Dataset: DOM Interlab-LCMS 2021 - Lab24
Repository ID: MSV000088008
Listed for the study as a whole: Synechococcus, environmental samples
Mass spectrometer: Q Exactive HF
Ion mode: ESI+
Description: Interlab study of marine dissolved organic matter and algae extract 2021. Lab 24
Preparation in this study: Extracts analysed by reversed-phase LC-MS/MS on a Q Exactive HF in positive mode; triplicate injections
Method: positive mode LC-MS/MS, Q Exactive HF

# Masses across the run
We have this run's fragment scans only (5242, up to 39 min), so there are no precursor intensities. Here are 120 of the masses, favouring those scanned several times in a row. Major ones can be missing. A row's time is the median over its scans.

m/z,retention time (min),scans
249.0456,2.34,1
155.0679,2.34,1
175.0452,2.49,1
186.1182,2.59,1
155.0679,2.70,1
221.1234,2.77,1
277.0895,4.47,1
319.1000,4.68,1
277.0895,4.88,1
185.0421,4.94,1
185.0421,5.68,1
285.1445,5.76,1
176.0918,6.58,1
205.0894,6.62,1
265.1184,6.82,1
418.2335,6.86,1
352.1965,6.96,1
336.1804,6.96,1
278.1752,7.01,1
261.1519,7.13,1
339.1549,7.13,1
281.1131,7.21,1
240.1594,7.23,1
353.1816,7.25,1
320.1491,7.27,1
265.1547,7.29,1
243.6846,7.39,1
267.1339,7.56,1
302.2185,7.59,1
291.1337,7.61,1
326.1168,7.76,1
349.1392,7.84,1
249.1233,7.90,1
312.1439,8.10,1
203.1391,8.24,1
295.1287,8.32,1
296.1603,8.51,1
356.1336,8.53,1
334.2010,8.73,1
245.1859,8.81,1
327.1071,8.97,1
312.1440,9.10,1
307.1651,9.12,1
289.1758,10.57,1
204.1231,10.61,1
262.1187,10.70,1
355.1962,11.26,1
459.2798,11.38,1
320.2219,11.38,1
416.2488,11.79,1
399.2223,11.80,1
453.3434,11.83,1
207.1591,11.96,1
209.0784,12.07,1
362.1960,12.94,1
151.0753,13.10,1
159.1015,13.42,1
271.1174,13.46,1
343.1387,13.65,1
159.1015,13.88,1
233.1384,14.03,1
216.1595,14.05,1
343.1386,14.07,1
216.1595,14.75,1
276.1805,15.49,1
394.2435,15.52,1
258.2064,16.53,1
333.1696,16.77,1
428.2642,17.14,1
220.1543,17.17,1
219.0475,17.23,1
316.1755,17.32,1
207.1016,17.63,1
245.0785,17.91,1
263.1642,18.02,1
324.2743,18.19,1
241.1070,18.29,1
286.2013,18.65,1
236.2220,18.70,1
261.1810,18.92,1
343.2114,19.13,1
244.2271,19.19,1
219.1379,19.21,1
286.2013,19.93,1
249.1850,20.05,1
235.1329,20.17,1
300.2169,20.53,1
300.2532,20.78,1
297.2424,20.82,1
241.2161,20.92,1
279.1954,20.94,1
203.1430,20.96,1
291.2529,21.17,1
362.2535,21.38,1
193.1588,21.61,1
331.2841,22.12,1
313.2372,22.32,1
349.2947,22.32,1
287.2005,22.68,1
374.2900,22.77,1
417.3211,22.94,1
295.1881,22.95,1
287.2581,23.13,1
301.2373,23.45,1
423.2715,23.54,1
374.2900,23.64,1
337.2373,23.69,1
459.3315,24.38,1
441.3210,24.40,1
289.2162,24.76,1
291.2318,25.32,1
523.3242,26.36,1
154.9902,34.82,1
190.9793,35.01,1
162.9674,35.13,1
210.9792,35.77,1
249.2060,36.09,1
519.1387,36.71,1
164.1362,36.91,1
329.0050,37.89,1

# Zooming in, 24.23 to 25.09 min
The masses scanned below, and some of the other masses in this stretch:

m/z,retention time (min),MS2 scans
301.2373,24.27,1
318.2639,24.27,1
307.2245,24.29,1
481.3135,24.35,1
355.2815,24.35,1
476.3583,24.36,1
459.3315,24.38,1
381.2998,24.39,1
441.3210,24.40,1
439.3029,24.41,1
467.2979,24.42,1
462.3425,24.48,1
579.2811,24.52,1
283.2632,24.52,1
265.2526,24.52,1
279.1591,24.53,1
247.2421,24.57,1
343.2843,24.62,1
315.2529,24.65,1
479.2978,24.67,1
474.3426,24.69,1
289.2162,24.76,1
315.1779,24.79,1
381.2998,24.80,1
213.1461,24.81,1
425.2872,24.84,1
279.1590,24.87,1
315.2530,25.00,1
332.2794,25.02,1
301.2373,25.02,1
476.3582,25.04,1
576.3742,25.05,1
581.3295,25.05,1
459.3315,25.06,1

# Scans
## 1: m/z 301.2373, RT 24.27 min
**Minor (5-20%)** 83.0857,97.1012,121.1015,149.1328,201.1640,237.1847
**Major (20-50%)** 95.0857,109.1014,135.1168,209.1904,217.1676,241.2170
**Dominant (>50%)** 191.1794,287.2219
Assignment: C17H33O4+; most likely C17H32O4 as [M+H]+. No structure assigned. (p = 0.95). Class: Fatty Acyls.
Chance of each structure for C17H32O4 [M+H]+: Dimethyl Pentadecanedioate, COC(=O)CCCCCCCCCCCCCC(=O)OC: 15%; other: 85%
Peaks: m/z 83.0857 C6H11+; m/z 95.0857 C7H11+; m/z 97.1012 C7H13+; m/z 109.1014 C8H13+ (loss of C9H20O4); m/z 121.1015 C9H13+; m/z 135.1168 C10H15+; m/z 149.1328 C11H17+; m/z 191.1794 C14H23+; m/z 201.1640 C15H21+; m/z 209.1904 C14H25O+ (loss of C3H8O3); m/z 237.1847 C15H25O2+; m/z 241.2170 C15H29O2+ (loss of C2H4O2); m/z 287.2219 C16H31O4+ (loss of CH2)

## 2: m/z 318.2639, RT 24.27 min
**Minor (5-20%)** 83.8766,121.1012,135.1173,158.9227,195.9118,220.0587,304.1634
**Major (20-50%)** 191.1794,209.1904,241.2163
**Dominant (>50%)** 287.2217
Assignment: Appears at about the same time as scan 1, and the two masses fit one molecule, C17H32O4, as [M+H]+ there and [M+NH4]+ here. That would make the ion C17H36NO4+.
Peaks: m/z 121.1012 C9H13+; m/z 135.1173 C10H15+; m/z 191.1794 C14H23+; m/z 209.1904 C14H25O+; m/z 241.2163 C15H29O2+ (loss of C2H7NO2); m/z 287.2217 C16H31O4+ (loss of CH5N)

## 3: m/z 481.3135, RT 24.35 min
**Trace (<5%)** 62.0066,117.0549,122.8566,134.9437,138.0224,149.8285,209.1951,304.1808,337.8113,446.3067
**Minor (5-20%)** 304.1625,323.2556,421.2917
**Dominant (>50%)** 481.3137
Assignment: Composition C25H46NaO7+; not identified further. Another ion of the same compound would help confirm this.

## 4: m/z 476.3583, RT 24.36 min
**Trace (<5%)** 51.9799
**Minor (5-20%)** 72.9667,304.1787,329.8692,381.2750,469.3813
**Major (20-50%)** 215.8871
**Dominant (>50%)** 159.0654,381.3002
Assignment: Ion formula probably C25H50NO7+.
Peaks: m/z 159.0654 C7H11O4+; m/z 381.3002 C23H41O4+

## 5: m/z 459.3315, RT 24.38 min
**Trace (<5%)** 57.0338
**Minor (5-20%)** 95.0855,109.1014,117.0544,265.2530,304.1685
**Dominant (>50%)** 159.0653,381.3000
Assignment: Ion formula probably C25H47O7+.
Peaks: m/z 57.0338 C3H5O+; m/z 95.0855 C7H11+; m/z 109.1014 C8H13+; m/z 117.0544 C5H9O3+; m/z 159.0653 C7H11O4+; m/z 265.2530 C18H33O+ (loss of C7H14O6); m/z 381.3000 C23H41O4+ (loss of C2H6O3)

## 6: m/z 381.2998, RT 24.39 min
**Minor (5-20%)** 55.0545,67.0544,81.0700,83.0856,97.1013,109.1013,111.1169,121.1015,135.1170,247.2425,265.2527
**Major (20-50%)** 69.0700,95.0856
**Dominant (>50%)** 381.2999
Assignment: Composition C23H41O4+; not identified further. (p = 1.00). Class: Glycerolipids.
Peaks: m/z 55.0545 C4H7+; m/z 67.0544 C5H7+; m/z 69.0700 C5H9+; m/z 81.0700 C6H9+; m/z 83.0856 C6H11+; m/z 95.0856 C7H11+; m/z 97.1013 C7H13+; m/z 109.1013 C8H13+; m/z 111.1169 C8H15+; m/z 121.1015 C9H13+; m/z 135.1170 C10H15+; m/z 247.2425 C18H31+ (loss of C5H10O4); m/z 265.2527 C18H33O+ (loss of C5H8O3); m/z 381.2999 precursor

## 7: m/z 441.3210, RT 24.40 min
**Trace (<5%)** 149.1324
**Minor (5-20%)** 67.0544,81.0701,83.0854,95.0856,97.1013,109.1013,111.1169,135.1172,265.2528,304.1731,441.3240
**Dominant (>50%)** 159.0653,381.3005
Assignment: C25H45O6+; most likely C25H44O6 as [M+H]+. No structure assigned. (p = 0.94). Class: Glycerolipids.
Peaks: m/z 67.0544 C5H7+; m/z 81.0701 C6H9+; m/z 83.0854 C6H11+; m/z 95.0856 C7H11+; m/z 97.1013 C7H13+; m/z 109.1013 C8H13+; m/z 111.1169 C8H15+; m/z 135.1172 C10H15+; m/z 149.1324 C11H17+; m/z 159.0653 C7H11O4+; m/z 265.2528 C18H33O+ (loss of C7H12O5); m/z 381.3005 C23H41O4+ (loss of C2H4O2); m/z 441.3240 precursor

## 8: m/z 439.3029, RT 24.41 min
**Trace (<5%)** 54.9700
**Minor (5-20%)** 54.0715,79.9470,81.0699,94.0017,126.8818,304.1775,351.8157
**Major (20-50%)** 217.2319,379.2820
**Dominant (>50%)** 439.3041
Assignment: Precursor loses C2H4O2 to 379.2820. Fragments with one fitting formula: 81.0699 C6H9+. No formula scored well. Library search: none.

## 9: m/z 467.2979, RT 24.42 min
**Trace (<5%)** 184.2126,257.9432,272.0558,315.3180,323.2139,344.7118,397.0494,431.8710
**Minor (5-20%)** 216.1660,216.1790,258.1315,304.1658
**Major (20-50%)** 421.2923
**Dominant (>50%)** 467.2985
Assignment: Ion formula probably C24H44NaO7+. This scan alone may not settle the call. (p = 0.83).
Peaks: m/z 421.2923 C23H42NaO5+ (loss of CH2O2); m/z 467.2985 precursor

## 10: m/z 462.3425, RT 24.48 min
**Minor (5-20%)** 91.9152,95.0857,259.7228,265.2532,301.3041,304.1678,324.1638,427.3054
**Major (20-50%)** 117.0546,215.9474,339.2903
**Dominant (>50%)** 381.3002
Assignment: C24H48NO7+; most likely C24H44O7 as [M+NH4]+. No structure assigned. (p = 0.83).
Peaks: m/z 95.0857 C7H11+; m/z 117.0546 C5H9O3+; m/z 265.2532 C18H33O+ (loss of C6H15NO6); m/z 339.2903 C21H39O3+ (loss of C3H9NO4); m/z 381.3002 C23H41O4+; m/z 427.3054 C24H43O6+ (loss of H2O + NH3)

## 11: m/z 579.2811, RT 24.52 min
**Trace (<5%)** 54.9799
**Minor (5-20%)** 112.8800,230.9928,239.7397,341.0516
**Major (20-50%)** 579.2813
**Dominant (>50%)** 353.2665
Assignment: Probably SQMG 16:0, C25H48O11S, as [M+Na]+. (p = 0.86).
Peaks: m/z 54.9799 NaO2+; m/z 341.0516 C9H18NaO10S+; m/z 353.2665 C19H38NaO4+; m/z 579.2813 precursor

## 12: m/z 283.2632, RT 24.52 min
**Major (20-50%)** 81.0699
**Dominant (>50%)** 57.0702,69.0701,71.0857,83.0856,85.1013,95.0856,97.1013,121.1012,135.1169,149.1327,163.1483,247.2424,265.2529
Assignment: Composition C18H35O2+; not identified further. (p = 1.00).
Peaks: m/z 57.0702 C4H9+; m/z 69.0701 C5H9+; m/z 71.0857 C5H11+; m/z 81.0699 C6H9+; m/z 83.0856 C6H11+; m/z 85.1013 C6H13+ (loss of C12H22O2); m/z 95.0856 C7H11+ (loss of C11H24O2); m/z 97.1013 C7H13+ (loss of C11H22O2); m/z 121.1012 C9H13+; m/z 135.1169 C10H15+; m/z 149.1327 C11H17+; m/z 247.2424 C18H31+ (loss of 2 H2O); m/z 265.2529 C18H33O+ (loss of H2O)

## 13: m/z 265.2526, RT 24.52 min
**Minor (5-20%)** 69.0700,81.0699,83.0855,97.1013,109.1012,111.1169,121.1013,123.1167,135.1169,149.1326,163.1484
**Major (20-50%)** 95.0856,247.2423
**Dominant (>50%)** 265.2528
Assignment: Composition C18H33O+; not identified further. (p = 1.00). Class: Fatty Acyls.
Peaks: m/z 69.0700 C5H9+ (loss of C13H24O); m/z 81.0699 C6H9+ (loss of C12H24O); m/z 83.0855 C6H11+ (loss of C12H22O); m/z 95.0856 C7H11+ (loss of C11H22O); m/z 97.1013 C7H13+ (loss of C11H20O); m/z 109.1012 C8H13+ (loss of C10H20O); m/z 111.1169 C8H15+ (loss of C10H18O); m/z 121.1013 C9H13+ (loss of C9H20O); m/z 123.1167 C9H15+ (loss of C9H18O); m/z 135.1169 C10H15+ (loss of C8H18O); m/z 149.1326 C11H17+ (loss of C7H16O); m/z 163.1484 C12H19+ (loss of C6H14O); m/z 247.2423 C18H31+ (loss of H2O); m/z 265.2528 precursor

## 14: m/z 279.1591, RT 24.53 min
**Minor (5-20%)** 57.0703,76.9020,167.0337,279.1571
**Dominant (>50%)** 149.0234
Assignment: [M+H]+ of C16H22O4; a weak lead is MEHP, CCCCC(CC)COC(=O)c1ccccc1C(=O)O or something close to it. (p = 0.66). Class: Benzene and substituted derivatives.
Chance of each structure for C16H22O4 [M+H]+: MEHP, CCCCC(CC)COC(=O)c1ccccc1C(=O)O: 33%; Octyl hydrogen phthalate, CCCCCCCCOC(=O)c1ccccc1C(=O)O: 4%; other: 63%
Peaks: m/z 57.0703 C4H9+; m/z 149.0234 C8H5O3+ (loss of C8H18O); m/z 167.0337 C8H7O4+ (loss of C8H16); m/z 279.1571 precursor

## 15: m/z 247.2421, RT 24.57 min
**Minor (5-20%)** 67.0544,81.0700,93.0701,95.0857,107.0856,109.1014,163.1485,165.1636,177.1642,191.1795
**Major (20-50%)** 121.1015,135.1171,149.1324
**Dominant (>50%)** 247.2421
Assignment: Composition C18H31+; not identified further. (p = 1.00).
Peaks: m/z 67.0544 C5H7+ (loss of C13H24); m/z 81.0700 C6H9+ (loss of C12H22); m/z 93.0701 C7H9+ (loss of C11H22); m/z 95.0857 C7H11+ (loss of C11H20); m/z 107.0856 C8H11+ (loss of C10H20); m/z 109.1014 C8H13+ (loss of C10H18); m/z 121.1015 C9H13+ (loss of C9H18); m/z 135.1171 C10H15+ (loss of C8H16); m/z 149.1324 C11H17+ (loss of C7H14); m/z 163.1485 C12H19+ (loss of C6H12); m/z 165.1636 C12H21+ (loss of C6H10); m/z 177.1642 C13H21+ (loss of C5H10); m/z 191.1795 C14H23+ (loss of C4H8); m/z 247.2421 precursor

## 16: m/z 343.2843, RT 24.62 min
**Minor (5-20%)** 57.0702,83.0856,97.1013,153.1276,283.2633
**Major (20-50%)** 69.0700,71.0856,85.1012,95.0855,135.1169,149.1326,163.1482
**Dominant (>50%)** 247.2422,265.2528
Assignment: [M+H]+ of C20H38O4; a weak lead is 9-acetyloxyoctadecanoic acid, CCCCCCCCCC(CCCCCCCC(=O)O)OC(C)=O or something close to it. (p = 0.51). Class: Fatty Acyls.
Chance of each structure for C20H38O4 [M+H]+: 9-acetyloxyoctadecanoic acid, CCCCCCCCCC(CCCCCCCC(=O)O)OC(C)=O: 9%; 12-acetyloxyoctadecanoic acid, CCCCCCC(CCCCCCCCCCC(=O)O)OC(C)=O: 7%; 8-acetyloxyoctadecanoic acid, CCCCCCCCCCC(CCCCCCC(=O)O)OC(C)=O: 5%; 10-acetyloxyoctadecanoic acid, CCCCCCCCC(CCCCCCCCC(=O)O)OC(C)=O: 3%; other: 76%
Peaks: m/z 57.0702 C4H9+; m/z 69.0700 C5H9+; m/z 71.0856 C5H11+; m/z 83.0856 C6H11+; m/z 85.1012 C6H13+; m/z 95.0855 C7H11+; m/z 97.1013 C7H13+; m/z 135.1169 C10H15+; m/z 149.1326 C11H17+; m/z 153.1276 C10H17O+ (loss of C10H22O3); m/z 163.1482 C12H19+; m/z 247.2422 C18H31+; m/z 265.2528 C18H33O+ (loss of C2H6O3); m/z 283.2633 C18H35O2+ (loss of C2H4O2)

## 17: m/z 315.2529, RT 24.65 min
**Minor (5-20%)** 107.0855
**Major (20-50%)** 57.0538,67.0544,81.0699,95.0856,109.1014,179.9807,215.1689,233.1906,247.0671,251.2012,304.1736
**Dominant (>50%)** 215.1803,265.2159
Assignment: C18H35O4+; most likely C18H34O4 as [M+H]+. No structure assigned. (p = 0.74).
Peaks: m/z 67.0544 C5H7+; m/z 81.0699 C6H9+; m/z 95.0856 C7H11+; m/z 107.0855 C8H11+; m/z 109.1014 C8H13+; m/z 215.1803 C16H23+; m/z 233.1906 C16H25O+; m/z 251.2012 C16H27O2+; m/z 265.2159 C17H29O2+

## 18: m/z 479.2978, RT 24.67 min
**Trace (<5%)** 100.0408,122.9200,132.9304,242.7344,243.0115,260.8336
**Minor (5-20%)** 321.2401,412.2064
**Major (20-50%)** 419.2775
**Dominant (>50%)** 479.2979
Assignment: C25H44NaO7+; most likely C25H44O7 as [M+Na]+. No structure assigned. (p = 0.92).
Peaks: m/z 321.2401 C18H34NaO3+ (loss of C7H10O4); m/z 419.2775 C23H40NaO5+ (loss of C2H4O2); m/z 479.2979 precursor

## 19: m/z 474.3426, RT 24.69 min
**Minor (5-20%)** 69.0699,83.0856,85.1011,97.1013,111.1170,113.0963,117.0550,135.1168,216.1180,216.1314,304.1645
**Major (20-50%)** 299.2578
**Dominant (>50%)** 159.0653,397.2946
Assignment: Elutes with scan 18, and together they fit one molecule, C25H44O7, as [M+Na]+ there and [M+NH4]+ here. The ion is then C25H48NO7+.
Peaks: m/z 69.0699 C5H9+; m/z 83.0856 C6H11+; m/z 85.1011 C6H13+; m/z 97.1013 C7H13+; m/z 111.1170 C8H15+; m/z 113.0963 C7H13O+; m/z 117.0550 C5H9O3+; m/z 135.1168 C10H15+; m/z 159.0653 C7H11O4+; m/z 299.2578 C18H35O3+ (loss of C7H13NO4); m/z 397.2946 C23H41O5+ (loss of C2H7NO2)

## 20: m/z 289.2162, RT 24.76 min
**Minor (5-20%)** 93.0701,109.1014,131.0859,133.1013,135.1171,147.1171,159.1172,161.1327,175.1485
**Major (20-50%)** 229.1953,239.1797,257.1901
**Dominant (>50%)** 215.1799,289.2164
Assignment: Composition C19H29O2+; not identified further. (p = 1.00).
Peaks: m/z 93.0701 C7H9+ (loss of C12H20O2); m/z 109.1014 C8H13+ (loss of C11H16O2); m/z 131.0859 C10H11+ (loss of C9H18O2); m/z 133.1013 C10H13+ (loss of C9H16O2); m/z 135.1171 C10H15+ (loss of C9H14O2); m/z 147.1171 C11H15+ (loss of C8H14O2); m/z 159.1172 C12H15+ (loss of C7H14O2); m/z 161.1327 C12H17+ (loss of C7H12O2); m/z 175.1485 C13H19+ (loss of C6H10O2); m/z 215.1799 C16H23+ (loss of C3H6O2); m/z 229.1953 C17H25+ (loss of C2H4O2); m/z 239.1797 C18H23+; m/z 257.1901 C18H25O+ (loss of CH4O); m/z 289.2164 precursor

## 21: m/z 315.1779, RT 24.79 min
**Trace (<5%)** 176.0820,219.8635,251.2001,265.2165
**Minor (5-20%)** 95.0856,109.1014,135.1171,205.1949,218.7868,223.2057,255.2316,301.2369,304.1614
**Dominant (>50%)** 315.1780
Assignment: Fragments with one fitting formula: 135.1171 C10H15+, 109.1014 C8H13+, 95.0856 C7H11+. No formula scored well. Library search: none.

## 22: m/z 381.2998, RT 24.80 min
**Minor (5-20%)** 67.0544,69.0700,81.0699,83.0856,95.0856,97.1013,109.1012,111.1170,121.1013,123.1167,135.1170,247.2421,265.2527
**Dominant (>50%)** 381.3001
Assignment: Composition C23H41O4+; not identified further. (p = 1.00). Class: Glycerolipids.
Peaks: m/z 67.0544 C5H7+; m/z 69.0700 C5H9+; m/z 81.0699 C6H9+; m/z 83.0856 C6H11+; m/z 95.0856 C7H11+; m/z 97.1013 C7H13+; m/z 109.1012 C8H13+; m/z 111.1170 C8H15+; m/z 121.1013 C9H13+; m/z 123.1167 C9H15+; m/z 135.1170 C10H15+; m/z 247.2421 C18H31+ (loss of C5H10O4); m/z 265.2527 C18H33O+ (loss of C5H8O3); m/z 381.3001 precursor

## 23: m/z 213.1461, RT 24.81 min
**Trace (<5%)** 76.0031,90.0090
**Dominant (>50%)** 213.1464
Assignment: Composition C10H22NaO3+; not identified further. Another ion of the same compound would help confirm this.

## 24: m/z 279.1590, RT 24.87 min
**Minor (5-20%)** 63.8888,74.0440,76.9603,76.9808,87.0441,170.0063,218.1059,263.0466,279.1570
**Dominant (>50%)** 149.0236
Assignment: C16H23O4+; most likely C16H22O4 as [M+H]+. No structure assigned. (p = 0.95). Class: Benzene and substituted derivatives.
Chance of each structure for C16H22O4 [M+H]+: Dibutyl phthalate, CCCCOC(=O)c1ccccc1C(=O)OCCCC: 13%; Octyl hydrogen phthalate, CCCCCCCCOC(=O)c1ccccc1C(=O)O: 5%; Diisobutyl phthalate, CC(C)COC(=O)c1ccccc1C(=O)OCC(C)C: 4%; other: 78%
Peaks: m/z 87.0441 C4H7O2+ (loss of C12H16O2); m/z 149.0236 C8H5O3+ (loss of C8H18O); m/z 279.1570 precursor

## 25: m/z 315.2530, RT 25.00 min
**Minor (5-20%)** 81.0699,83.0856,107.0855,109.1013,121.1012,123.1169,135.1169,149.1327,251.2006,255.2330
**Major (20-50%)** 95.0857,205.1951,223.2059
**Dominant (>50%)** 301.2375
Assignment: C18H35O4+; most likely C18H34O4 as [M+H]+. No structure assigned. (p = 0.99).
Peaks: m/z 81.0699 C6H9+; m/z 83.0856 C6H11+; m/z 95.0857 C7H11+; m/z 107.0855 C8H11+; m/z 109.1013 C8H13+; m/z 121.1012 C9H13+; m/z 123.1169 C9H15+ (loss of C9H20O4); m/z 135.1169 C10H15+; m/z 149.1327 C11H17+; m/z 205.1951 C15H25+; m/z 223.2059 C15H27O+ (loss of C3H8O3); m/z 251.2006 C16H27O2+; m/z 301.2375 C17H33O4+ (loss of CH2)

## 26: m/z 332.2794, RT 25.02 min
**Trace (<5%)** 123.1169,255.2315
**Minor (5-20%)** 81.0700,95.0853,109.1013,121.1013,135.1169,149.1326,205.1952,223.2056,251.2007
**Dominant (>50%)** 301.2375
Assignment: Composition C18H38NO4+; not identified further. (p = 1.00). Class: Fatty Acyls.
Peaks: m/z 81.0700 C6H9+; m/z 95.0853 C7H11+; m/z 109.1013 C8H13+; m/z 121.1013 C9H13+; m/z 123.1169 C9H15+; m/z 135.1169 C10H15+; m/z 149.1326 C11H17+; m/z 205.1952 C15H25+; m/z 223.2056 C15H27O+; m/z 251.2007 C16H27O2+; m/z 255.2315 C16H31O2+ (loss of C2H7NO2); m/z 301.2375 C17H33O4+ (loss of CH5N)

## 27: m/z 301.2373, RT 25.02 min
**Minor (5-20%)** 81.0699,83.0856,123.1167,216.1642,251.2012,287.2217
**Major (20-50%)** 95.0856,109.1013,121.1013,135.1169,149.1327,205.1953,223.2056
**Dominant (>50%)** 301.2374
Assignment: Composition C17H33O4+; not identified further. (p = 1.00).
Peaks: m/z 81.0699 C6H9+; m/z 83.0856 C6H11+; m/z 95.0856 C7H11+; m/z 109.1013 C8H13+ (loss of C9H20O4); m/z 121.1013 C9H13+; m/z 123.1167 C9H15+ (loss of C8H18O4); m/z 135.1169 C10H15+; m/z 149.1327 C11H17+; m/z 205.1953 C15H25+; m/z 223.2056 C15H27O+ (loss of C2H6O3); m/z 251.2012 C16H27O2+; m/z 287.2217 C16H31O4+ (loss of CH2); m/z 301.2374 precursor

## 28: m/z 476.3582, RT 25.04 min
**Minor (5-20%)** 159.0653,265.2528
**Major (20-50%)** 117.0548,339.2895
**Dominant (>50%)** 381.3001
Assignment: C25H50NO7+; most likely C25H46O7 as [M+NH4]+. No structure assigned. (p = 0.99).
Chance of each structure for C25H46O7 [M+NH4]+: CCCCCCCCCCCCCCCC(CC(=O)OC(CO)COC(C)=O)OC(C)=O: 9%; other: 91%
Peaks: m/z 117.0548 C5H9O3+; m/z 159.0653 C7H11O4+; m/z 265.2528 C18H33O+; m/z 339.2895 C21H39O3+ (loss of C4H11NO4); m/z 381.3001 C23H41O4+

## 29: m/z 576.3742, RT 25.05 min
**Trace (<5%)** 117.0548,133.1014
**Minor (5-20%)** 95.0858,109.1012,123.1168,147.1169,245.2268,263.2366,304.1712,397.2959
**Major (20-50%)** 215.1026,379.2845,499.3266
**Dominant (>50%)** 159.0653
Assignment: [M+NH4]+ of C29H50O10; a weak lead is 2,3-diacetyloxypropyl 9,10-diacetyloxyoctadecanoate, CCCCCCCCC(OC(C)=O)C(CCCCCCCC(=O)OCC(COC(C)=O)OC(C)=O)OC(C)=O or something close to it. (p = 0.52).
Chance of each structure for C29H50O10 [M+NH4]+: 2,3-diacetyloxypropyl 9,10-diacetyloxyoctadecanoate, CCCCCCCCC(OC(C)=O)C(CCCCCCCC(=O)OCC(COC(C)=O)OC(C)=O)OC(C)=O: 30%; 1,3-diacetyloxypropan-2-yl 9,10-diacetyloxyoctadecanoate, CCCCCCCCC(OC(C)=O)C(CCCCCCCC(=O)OC(COC(C)=O)COC(C)=O)OC(C)=O: 6%; other: 64%
Peaks: m/z 95.0858 C7H11+; m/z 109.1012 C8H13+; m/z 117.0548 C5H9O3+; m/z 123.1168 C9H15+; m/z 133.1014 C10H13+; m/z 147.1169 C11H15+; m/z 159.0653 C7H11O4+; m/z 245.2268 C18H29+; m/z 263.2366 C18H31O+; m/z 379.2845 C23H39O4+ (loss of C6H15NO6); m/z 397.2959 C23H41O5+ (loss of C6H13NO5); m/z 499.3266 C27H47O8+ (loss of C2H7NO2)

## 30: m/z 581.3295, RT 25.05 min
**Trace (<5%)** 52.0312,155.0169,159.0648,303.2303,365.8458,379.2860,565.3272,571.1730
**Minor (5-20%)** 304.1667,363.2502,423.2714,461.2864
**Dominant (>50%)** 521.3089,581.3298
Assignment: Appears at about the same time as scan 29, and the two masses fit one molecule, C29H50O10, as [M+NH4]+ there and [M+Na]+ here. The ion is then C29H50NaO10+.
Peaks: m/z 159.0648 C7H11O4+; m/z 303.2303 C18H32NaO2+; m/z 363.2502 C20H36NaO4+; m/z 423.2714 C22H40NaO6+ (loss of C7H10O4); m/z 461.2864 C25H42NaO6+ (loss of C4H8O4); m/z 521.3089 C27H46NaO8+ (loss of C2H4O2); m/z 581.3298 precursor

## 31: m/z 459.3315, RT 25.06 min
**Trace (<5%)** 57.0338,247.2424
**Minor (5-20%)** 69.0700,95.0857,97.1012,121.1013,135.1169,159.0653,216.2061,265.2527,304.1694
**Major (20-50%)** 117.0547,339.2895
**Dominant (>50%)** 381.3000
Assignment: Appears at about the same time as scan 28, and together they fit one molecule, C25H46O7, as [M+NH4]+ there and [M+H]+ here. That would make the ion C25H47O7+.
Chance of each structure for C25H46O7 [M+H]+: CCCCCCCCCCCCCCCC(CC(=O)OC(CO)COC(C)=O)OC(C)=O: 9%; other: 91%
Peaks: m/z 57.0338 C3H5O+; m/z 69.0700 C5H9+; m/z 95.0857 C7H11+; m/z 97.1012 C7H13+; m/z 117.0547 C5H9O3+; m/z 121.1013 C9H13+; m/z 135.1169 C10H15+; m/z 159.0653 C7H11O4+; m/z 247.2424 C18H31+; m/z 265.2527 C18H33O+ (loss of C7H14O6); m/z 339.2895 C21H39O3+ (loss of C4H8O4); m/z 381.3000 C23H41O4+ (loss of C2H6O3)

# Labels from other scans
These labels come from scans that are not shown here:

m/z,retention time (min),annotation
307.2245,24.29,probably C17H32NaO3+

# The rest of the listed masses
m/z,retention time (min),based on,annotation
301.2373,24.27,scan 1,probably C17H32O4 [M+H]+
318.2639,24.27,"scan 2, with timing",probably [M+NH4]+ of the molecule that gives 301.2373 (C17H32O4)
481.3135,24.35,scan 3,probably C25H46NaO7+
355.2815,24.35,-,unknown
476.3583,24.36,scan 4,tentatively C25H50NO7+
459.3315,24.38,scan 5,tentatively C25H47O7+
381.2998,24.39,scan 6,C23H41O4+
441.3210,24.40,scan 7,probably C25H44O6 [M+H]+
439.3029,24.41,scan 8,unknown
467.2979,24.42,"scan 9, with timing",probably [M+Na]+ of the molecule that gives 462.3425 (C24H44O7)
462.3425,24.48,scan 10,probably C24H44O7 [M+NH4]+
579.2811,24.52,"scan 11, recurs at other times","likely SQMG 16:0, C25H48O11S [M+Na]+ (perhaps background, or a peak's tail)"
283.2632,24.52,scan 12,C18H35O2+
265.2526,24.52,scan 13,C18H33O+
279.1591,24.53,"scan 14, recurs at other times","tentatively MEHP or an isomer, C16H22O4 [M+H]+, usually a lab contaminant (perhaps background, or a peak's tail)"
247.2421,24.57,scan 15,C18H31+
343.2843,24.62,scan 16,"tentatively 9-acetyloxyoctadecanoic acid or an isomer, C20H38O4 [M+H]+"
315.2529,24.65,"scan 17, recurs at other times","probably C18H34O4 [M+H]+ (perhaps background, or a peak's tail)"
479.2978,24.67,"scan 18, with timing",probably [M+Na]+ of the molecule that gives 474.3426 (C25H44O7)
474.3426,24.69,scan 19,probably C25H44O7 [M+NH4]+
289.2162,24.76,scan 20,C19H29O2+
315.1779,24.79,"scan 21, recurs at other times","unknown (perhaps background, or a peak's tail)"
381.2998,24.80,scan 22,C23H41O4+
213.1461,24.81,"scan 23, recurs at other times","probably C10H22NaO3+ (perhaps background, or a peak's tail)"
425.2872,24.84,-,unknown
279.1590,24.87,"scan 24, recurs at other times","probably C16H22O4 [M+H]+ (perhaps background, or a peak's tail)"
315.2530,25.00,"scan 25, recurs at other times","probably C18H34O4 [M+H]+ (perhaps background, or a peak's tail)"
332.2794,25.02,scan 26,C18H38NO4+
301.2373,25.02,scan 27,C17H33O4+
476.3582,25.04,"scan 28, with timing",probably [M+NH4]+ of the molecule that gives 459.3315 (C25H46O7)
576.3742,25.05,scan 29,"tentatively 2,3-diacetyloxypropyl 9,10-diacetyloxyoctadecanoate or an isomer, C29H50O10 [M+NH4]+"
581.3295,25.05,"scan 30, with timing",probably [M+Na]+ of the molecule that gives 576.3742 (C29H50O10)
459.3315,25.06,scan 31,probably C25H46O7 [M+H]+

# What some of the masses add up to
- At 24.27 min, 2 masses probably come from one molecule, C17H32O4: 301.2373 [M+H]+ and 318.2639 [M+NH4]+.
- At 24.48 min, 2 masses probably come from one molecule, C24H44O7: 462.3425 [M+NH4]+ and 467.2979 [M+Na]+.
- At 24.69 min, 2 masses probably come from one molecule, C25H44O7: 474.3426 [M+NH4]+ and 479.2978 [M+Na]+.
- At 25.05 min, 2 masses probably come from one molecule, tentatively 2,3-diacetyloxypropyl 9,10-diacetyloxyoctadecanoate or an isomer (C29H50O10): 576.3742 [M+NH4]+ and 581.3295 [M+Na]+.
- At 25.06 min, 2 masses probably come from one molecule, C25H46O7: 459.3315 [M+H]+ and 476.3582 [M+NH4]+.